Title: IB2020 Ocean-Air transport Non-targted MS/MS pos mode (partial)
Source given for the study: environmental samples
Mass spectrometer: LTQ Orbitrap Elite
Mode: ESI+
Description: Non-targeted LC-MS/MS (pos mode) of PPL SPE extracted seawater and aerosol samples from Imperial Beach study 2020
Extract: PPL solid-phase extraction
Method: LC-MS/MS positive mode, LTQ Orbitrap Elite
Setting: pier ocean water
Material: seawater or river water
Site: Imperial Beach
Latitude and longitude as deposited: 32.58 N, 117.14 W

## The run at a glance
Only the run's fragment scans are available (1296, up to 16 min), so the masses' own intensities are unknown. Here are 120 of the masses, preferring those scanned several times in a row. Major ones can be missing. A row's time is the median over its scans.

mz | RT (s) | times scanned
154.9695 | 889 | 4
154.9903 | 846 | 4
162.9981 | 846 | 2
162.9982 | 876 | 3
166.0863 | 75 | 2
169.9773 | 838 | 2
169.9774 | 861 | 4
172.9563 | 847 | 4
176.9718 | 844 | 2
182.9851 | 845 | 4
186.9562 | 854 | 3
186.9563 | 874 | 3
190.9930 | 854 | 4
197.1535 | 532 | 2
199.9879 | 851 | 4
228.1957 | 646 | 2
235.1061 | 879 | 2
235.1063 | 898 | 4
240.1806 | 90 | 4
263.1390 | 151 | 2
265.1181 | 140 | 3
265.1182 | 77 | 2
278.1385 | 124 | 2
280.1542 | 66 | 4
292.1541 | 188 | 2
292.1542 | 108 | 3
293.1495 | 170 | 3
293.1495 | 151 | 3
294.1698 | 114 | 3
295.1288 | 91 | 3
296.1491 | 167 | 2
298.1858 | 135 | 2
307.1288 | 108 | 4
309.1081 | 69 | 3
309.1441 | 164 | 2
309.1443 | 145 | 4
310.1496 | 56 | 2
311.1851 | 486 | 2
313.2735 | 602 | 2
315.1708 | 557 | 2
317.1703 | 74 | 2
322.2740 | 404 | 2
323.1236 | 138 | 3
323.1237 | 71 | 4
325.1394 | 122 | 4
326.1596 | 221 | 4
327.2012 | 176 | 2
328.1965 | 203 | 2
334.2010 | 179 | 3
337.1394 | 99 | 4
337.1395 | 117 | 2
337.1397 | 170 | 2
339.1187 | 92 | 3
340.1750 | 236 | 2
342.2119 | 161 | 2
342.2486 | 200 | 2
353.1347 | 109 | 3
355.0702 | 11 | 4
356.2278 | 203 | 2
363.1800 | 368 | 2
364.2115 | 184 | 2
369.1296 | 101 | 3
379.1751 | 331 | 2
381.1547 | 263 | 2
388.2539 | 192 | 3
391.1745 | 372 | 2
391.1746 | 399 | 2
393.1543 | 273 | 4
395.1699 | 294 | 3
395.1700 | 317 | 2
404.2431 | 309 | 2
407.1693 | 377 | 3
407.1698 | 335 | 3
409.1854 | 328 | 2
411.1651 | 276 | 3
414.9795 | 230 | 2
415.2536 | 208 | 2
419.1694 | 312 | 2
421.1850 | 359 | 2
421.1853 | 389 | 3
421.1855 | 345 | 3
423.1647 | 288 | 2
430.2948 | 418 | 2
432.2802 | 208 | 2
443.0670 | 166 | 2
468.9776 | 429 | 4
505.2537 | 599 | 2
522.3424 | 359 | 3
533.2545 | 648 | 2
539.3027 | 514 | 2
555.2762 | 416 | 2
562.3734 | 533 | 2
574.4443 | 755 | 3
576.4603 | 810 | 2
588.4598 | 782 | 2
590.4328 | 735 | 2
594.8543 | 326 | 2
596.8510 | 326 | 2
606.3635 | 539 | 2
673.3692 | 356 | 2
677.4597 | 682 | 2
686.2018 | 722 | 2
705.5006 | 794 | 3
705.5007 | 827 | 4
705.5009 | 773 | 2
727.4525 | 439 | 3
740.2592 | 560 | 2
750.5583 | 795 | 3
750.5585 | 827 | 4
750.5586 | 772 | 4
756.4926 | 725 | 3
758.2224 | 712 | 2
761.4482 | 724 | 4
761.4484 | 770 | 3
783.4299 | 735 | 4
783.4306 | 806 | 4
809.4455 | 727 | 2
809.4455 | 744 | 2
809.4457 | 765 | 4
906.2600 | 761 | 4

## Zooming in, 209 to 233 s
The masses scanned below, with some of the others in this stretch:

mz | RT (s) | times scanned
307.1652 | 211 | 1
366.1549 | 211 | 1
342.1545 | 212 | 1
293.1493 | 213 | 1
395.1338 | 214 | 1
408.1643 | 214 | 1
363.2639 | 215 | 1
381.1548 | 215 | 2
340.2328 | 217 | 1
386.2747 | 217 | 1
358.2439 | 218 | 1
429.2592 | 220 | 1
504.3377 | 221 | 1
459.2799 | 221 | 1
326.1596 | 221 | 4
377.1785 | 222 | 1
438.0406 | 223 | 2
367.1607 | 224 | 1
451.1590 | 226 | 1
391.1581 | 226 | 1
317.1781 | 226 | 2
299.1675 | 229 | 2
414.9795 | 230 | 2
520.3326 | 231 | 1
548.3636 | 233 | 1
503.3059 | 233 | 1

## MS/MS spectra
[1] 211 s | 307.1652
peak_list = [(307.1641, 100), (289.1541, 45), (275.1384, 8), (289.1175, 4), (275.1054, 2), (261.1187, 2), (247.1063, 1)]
Precursor loses H2O to 289.1541, CH4O to 275.1384. C16H23N2O4+; most likely C16H22N2O4 as [M+H]+. No structure assigned. Confidence 0.87.

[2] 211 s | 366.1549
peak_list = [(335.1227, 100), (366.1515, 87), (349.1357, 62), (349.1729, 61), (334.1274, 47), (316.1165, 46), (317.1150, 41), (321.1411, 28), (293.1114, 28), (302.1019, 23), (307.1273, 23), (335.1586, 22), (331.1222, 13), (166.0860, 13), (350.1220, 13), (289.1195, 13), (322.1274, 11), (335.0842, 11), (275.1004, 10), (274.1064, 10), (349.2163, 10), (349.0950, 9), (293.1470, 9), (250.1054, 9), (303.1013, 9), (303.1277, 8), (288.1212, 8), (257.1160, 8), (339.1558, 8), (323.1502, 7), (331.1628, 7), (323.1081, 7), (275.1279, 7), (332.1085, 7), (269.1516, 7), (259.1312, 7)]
Precursor loses CH4O to 334.1274. Best ion formula, uncertain: C18H24NO7+. The call may need more than this one scan.

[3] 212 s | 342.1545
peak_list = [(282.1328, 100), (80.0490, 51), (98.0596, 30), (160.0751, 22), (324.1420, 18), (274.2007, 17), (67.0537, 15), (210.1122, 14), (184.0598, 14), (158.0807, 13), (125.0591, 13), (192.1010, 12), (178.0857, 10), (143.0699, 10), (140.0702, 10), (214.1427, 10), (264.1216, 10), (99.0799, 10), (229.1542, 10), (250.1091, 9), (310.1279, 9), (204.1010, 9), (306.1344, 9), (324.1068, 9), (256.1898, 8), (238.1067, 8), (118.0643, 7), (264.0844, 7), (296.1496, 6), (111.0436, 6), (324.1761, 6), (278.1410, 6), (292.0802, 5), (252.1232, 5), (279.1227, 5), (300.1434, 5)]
Ion formula C16H24NO7+; adduct and structure open. Confidence 0.99.

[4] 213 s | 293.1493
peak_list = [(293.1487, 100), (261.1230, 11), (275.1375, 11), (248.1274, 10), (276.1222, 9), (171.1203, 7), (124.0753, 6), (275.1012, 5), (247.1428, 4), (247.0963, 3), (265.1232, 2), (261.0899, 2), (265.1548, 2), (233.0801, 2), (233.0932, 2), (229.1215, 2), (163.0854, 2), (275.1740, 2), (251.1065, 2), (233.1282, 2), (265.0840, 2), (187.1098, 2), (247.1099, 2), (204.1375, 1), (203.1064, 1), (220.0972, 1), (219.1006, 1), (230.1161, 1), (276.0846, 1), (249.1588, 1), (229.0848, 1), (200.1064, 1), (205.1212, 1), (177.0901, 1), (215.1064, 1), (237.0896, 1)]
Precursor loses NH3 to 276.1222, H2O to 275.1375, CH4O to 261.1230, CH3NO to 248.1274. C15H21N2O4+; most likely C15H20N2O4 as [M+H]+. No structure assigned. Confidence 0.71.
Structure candidates for C15H20N2O4 [M+H]+, most likely first: Bripiodionen, CC(C)C1OC(=C2C(=O)C(CC(N)=O)N=C2O)C=CC1C (11%) | Epiderstatin, CC1CC(C)C(O)=NC1=CC(=O)CC1CC(=O)N=C(O)C1 (9%) | other (80%)

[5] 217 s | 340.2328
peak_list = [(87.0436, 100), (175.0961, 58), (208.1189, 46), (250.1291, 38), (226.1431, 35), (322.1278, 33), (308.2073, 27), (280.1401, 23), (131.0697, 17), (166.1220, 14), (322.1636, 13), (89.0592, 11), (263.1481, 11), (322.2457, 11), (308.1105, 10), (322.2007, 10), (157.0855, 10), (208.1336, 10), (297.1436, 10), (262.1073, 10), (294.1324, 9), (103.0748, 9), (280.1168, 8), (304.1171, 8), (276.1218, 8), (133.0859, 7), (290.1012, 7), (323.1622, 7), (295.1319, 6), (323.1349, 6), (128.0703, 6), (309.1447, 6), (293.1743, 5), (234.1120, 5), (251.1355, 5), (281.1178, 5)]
Best ion formula, uncertain: C15H34NO7+. A better scan would help confirm this. Confidence 0.75.

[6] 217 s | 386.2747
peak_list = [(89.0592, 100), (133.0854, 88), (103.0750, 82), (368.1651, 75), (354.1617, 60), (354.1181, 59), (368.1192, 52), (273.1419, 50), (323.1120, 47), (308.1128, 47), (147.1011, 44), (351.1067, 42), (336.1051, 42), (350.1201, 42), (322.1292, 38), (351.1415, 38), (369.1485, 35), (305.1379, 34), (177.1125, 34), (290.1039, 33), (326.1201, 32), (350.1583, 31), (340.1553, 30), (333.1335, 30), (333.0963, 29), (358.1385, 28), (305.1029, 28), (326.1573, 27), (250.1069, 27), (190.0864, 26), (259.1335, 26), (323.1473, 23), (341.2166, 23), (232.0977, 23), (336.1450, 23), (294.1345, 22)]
Precursor loses C2H7N to 341.2166. Ion formula C17H40NO8+; adduct and structure open. A better scan would help confirm this.

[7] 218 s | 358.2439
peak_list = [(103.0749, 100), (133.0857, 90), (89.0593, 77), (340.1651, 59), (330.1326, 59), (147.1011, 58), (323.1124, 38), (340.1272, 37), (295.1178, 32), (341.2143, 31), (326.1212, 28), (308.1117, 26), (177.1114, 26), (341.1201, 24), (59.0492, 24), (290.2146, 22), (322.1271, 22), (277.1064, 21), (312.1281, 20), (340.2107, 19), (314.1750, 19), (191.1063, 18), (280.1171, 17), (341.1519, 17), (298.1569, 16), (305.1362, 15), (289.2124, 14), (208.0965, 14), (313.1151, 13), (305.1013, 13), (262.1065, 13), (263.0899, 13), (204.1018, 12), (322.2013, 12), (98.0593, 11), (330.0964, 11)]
Low-mass fragments fit 147.1011 C7H15O3+, 133.0857 C6H13O3+, 103.0749 C5H11O2+, 89.0593 C4H9O2+, 59.0492 C3H7O+. Possible markers: 133.0857 (polyethylene glycol unit), 89.0593 (polyethylene glycol unit).

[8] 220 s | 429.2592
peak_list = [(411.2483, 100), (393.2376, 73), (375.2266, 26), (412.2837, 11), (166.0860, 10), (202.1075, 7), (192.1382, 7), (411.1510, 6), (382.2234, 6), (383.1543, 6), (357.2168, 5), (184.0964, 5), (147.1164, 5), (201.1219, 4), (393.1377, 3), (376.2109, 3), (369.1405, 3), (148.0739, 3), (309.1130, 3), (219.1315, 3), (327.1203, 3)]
C21H37N2O7+; most likely C21H36N2O7 as [M+H]+. No structure assigned. Confidence 0.85.

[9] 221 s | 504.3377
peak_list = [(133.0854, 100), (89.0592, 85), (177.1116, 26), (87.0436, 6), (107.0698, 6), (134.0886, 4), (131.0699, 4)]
[M+NH4]+ of C22H46O11; best candidate, uncertain: CCOCCOCCOCCOCCOCCOCCOCCOCCOCCOCCO. Confidence 0.64. Class: Organooxygen compounds.
Structure candidates for C22H46O11 [M+NH4]+, most likely first: CCOCCOCCOCCOCCOCCOCCOCCOCCOCCOCCO (64%) | OCCOCCOCCOCCOCCCCOCCOCCOCCOCCOCCO (3%) | other (33%)

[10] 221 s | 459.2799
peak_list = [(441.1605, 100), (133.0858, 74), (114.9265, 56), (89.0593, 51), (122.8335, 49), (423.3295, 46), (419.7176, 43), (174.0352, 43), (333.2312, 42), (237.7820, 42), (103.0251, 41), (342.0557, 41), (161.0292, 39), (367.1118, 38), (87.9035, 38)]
Best ion formula, uncertain: C20H43O11+.

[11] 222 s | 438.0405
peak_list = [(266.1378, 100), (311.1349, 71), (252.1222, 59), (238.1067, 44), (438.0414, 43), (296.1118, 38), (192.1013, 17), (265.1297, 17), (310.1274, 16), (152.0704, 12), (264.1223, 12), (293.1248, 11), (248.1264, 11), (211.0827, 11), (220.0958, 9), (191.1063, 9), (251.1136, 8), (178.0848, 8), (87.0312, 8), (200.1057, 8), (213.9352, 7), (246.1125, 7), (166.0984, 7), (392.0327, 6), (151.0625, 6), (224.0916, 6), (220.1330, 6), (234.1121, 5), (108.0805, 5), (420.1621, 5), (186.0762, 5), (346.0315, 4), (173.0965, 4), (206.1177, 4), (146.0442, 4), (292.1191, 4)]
Low-mass fragments fit 152.0704 C8H10NO2+, 108.0805 C7H10N+.

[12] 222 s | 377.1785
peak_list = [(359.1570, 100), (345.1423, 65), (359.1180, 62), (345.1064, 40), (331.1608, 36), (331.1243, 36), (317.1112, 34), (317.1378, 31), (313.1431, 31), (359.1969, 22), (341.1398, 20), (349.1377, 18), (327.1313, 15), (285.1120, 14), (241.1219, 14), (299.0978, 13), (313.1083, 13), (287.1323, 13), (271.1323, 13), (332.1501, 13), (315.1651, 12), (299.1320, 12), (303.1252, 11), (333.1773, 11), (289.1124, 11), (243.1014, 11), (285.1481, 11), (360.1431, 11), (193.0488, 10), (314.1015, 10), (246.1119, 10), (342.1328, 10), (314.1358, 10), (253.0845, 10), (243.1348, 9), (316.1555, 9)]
Reads as metal adduct ion. Confidence 0.63.

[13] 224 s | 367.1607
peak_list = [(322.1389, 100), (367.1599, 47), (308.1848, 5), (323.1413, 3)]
Precursor loses CH3NO to 322.1389. Formula candidates: C16H23N4O6+ 0.28.

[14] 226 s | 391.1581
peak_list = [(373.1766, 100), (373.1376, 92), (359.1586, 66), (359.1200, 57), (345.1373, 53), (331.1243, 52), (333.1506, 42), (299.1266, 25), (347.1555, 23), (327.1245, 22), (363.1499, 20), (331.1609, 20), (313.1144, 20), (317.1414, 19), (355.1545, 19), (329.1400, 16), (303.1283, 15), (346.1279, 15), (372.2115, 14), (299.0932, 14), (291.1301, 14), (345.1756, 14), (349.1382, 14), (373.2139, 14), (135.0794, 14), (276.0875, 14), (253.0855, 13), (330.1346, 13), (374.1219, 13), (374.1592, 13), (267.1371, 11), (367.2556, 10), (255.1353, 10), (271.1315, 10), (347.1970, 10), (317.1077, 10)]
Best ion formula, uncertain: C15H28NaO10+. A better scan would help confirm this.

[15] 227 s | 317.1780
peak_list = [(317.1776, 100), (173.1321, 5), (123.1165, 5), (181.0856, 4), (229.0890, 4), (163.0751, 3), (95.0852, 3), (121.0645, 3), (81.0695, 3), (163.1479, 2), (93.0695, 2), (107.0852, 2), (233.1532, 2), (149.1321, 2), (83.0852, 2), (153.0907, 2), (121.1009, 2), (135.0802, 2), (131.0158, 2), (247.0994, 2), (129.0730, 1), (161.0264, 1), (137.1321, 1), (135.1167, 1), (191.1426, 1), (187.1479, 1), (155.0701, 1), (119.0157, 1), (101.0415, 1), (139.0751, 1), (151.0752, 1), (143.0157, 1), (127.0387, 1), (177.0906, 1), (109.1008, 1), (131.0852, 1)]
Best ion formula, uncertain: C16H29O4S+. This ion alone may not settle the call. Confidence 0.74.

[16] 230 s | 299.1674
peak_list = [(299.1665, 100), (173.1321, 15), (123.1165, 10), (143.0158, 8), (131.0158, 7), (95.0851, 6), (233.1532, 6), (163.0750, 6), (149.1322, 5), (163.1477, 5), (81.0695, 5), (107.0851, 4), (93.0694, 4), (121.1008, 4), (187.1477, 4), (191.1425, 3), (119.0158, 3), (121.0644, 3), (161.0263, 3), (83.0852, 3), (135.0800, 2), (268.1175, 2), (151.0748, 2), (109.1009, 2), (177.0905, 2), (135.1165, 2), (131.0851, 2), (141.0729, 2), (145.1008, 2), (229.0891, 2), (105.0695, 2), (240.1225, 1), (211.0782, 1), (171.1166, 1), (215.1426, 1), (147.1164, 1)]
Best ion formula, uncertain: C16H27O3S+. Confidence 0.75.

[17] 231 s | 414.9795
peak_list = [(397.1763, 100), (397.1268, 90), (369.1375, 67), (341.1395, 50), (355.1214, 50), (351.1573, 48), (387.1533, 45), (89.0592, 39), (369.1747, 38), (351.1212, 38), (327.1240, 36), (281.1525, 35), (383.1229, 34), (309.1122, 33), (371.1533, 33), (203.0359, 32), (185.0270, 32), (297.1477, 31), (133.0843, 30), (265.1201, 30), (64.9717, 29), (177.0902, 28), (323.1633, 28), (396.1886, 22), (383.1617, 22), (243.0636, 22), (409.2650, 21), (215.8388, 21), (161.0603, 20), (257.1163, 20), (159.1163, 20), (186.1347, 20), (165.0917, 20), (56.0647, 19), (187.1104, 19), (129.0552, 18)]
Low-mass fragments fit 159.1163 C12H15+, 89.0592 C4H9O2+. Possible markers: 89.0592 (polyethylene glycol unit).

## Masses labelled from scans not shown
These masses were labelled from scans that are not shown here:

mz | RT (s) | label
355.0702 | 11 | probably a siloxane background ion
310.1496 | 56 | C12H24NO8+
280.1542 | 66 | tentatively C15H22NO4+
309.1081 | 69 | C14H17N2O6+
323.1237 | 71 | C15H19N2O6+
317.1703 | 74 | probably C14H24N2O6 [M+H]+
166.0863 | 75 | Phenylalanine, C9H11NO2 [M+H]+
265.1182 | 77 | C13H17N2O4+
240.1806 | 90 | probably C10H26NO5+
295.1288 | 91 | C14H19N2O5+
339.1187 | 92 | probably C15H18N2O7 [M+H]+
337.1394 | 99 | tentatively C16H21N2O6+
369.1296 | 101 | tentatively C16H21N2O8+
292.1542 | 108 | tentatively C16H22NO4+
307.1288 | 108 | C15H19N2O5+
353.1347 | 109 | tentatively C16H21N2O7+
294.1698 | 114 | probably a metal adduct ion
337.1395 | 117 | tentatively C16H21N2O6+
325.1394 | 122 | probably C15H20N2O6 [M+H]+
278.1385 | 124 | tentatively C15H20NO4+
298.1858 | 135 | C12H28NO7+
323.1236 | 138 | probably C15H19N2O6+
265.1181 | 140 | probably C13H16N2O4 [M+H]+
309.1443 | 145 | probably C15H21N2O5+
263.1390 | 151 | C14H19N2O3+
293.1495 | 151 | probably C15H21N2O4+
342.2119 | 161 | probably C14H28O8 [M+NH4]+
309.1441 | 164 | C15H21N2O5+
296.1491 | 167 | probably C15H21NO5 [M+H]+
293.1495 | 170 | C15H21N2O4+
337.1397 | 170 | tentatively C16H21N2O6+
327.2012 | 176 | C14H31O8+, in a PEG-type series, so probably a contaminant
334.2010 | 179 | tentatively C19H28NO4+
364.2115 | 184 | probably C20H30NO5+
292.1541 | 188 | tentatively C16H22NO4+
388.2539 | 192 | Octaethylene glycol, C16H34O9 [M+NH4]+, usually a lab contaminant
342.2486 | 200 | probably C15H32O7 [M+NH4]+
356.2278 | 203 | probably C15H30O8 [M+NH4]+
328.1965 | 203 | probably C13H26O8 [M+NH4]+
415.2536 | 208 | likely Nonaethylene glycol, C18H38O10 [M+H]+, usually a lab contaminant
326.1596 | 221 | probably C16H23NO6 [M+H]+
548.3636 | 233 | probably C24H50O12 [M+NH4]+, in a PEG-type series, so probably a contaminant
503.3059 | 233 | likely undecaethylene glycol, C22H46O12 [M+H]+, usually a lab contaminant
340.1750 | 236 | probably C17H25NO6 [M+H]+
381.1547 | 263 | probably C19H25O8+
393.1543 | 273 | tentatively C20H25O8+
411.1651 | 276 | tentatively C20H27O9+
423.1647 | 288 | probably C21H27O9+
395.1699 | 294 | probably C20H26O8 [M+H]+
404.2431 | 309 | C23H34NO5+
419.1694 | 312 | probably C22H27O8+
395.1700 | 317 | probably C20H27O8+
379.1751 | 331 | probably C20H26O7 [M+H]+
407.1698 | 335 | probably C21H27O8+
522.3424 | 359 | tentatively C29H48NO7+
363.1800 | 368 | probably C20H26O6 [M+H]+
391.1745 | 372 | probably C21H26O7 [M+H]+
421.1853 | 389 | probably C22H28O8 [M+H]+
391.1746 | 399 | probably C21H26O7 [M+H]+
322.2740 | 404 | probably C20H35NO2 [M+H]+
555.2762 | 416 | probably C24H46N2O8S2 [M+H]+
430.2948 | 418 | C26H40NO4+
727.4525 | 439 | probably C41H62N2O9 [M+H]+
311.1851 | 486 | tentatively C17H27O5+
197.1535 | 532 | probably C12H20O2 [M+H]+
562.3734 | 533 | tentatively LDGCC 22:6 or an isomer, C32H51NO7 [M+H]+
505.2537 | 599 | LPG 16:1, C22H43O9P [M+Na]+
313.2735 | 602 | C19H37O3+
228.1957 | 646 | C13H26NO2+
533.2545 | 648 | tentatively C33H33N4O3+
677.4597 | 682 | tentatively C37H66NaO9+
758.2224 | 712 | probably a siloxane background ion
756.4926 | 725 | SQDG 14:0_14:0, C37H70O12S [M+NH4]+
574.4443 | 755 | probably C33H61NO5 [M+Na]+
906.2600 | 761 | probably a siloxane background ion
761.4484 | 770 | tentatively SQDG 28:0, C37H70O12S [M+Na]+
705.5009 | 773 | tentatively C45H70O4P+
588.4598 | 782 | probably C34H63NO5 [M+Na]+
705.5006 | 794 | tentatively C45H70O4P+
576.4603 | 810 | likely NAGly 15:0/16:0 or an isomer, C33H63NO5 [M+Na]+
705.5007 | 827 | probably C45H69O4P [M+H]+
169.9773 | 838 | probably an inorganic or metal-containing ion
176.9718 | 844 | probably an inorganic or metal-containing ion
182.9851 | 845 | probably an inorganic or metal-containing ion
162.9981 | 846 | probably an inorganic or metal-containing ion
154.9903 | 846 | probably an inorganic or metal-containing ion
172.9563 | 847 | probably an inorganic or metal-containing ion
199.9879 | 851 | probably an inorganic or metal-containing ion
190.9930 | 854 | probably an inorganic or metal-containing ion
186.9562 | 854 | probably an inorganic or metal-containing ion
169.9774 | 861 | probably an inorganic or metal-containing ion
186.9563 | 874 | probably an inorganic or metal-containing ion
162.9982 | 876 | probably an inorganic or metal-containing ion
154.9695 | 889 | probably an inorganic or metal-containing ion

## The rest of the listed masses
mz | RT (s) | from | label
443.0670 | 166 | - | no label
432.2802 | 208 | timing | probably [M+NH4]+ of the molecule that gives 415.2536 (likely Nonaethylene glycol), usually a lab contaminant
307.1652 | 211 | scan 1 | probably C16H22N2O4 [M+H]+
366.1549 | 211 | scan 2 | tentatively C18H24NO7+
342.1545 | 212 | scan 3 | C16H24NO7+
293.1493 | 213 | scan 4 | probably C15H20N2O4 [M+H]+
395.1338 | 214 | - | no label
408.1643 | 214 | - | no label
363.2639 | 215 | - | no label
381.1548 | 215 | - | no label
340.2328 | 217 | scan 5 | tentatively C15H34NO7+
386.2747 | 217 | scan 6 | probably C17H40NO8+
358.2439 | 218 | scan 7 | no label
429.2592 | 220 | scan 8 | probably C21H36N2O7 [M+H]+
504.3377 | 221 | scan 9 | tentatively CCOCCOCCOCCOCCOCCOCCOCCOCCOCCOCCO, C22H46O11 [M+NH4]+, usually a lab contaminant
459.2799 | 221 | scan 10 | tentatively C20H43O11+, in a PEG-type series, so probably a contaminant
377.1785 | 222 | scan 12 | probably a metal adduct ion
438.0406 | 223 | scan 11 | no label
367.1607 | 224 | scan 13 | no label
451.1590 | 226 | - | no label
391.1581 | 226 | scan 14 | tentatively C15H28NaO10+
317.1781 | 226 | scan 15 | tentatively C16H29O4S+
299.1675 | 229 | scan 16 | tentatively C16H27O3S+
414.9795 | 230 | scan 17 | no label
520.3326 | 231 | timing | probably [M+NH4]+ of the molecule that gives 503.3059 (likely undecaethylene glycol), usually a lab contaminant
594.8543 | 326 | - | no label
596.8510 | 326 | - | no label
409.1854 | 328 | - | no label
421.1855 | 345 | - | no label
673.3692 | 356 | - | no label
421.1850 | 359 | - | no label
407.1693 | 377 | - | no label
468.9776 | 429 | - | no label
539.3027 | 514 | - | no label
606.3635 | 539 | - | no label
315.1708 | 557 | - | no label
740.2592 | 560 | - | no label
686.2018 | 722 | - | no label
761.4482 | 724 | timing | probably [M+Na]+ of the molecule that gives 756.4926 (SQDG 14:0_14:0)
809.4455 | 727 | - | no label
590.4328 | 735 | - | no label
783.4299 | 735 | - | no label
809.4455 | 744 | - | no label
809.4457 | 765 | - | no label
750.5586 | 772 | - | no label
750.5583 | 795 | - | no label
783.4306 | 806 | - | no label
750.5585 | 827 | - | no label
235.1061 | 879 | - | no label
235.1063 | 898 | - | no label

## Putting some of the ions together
- At 208 s, 2 masses probably come from one molecule, likely Nonaethylene glycol (C18H38O10), usually a lab contaminant: 415.2536 [M+H]+ and 432.2802 [M+NH4]+.
- At 233 s, 2 masses probably come from one molecule, likely undecaethylene glycol (C22H46O12), usually a lab contaminant: 503.3059 [M+H]+ and 520.3326 [M+NH4]+.
- At 725 s, 2 masses probably come from one molecule, SQDG 14:0_14:0 (C37H70O12S): 756.4926 [M+NH4]+ and 761.4482 [M+Na]+.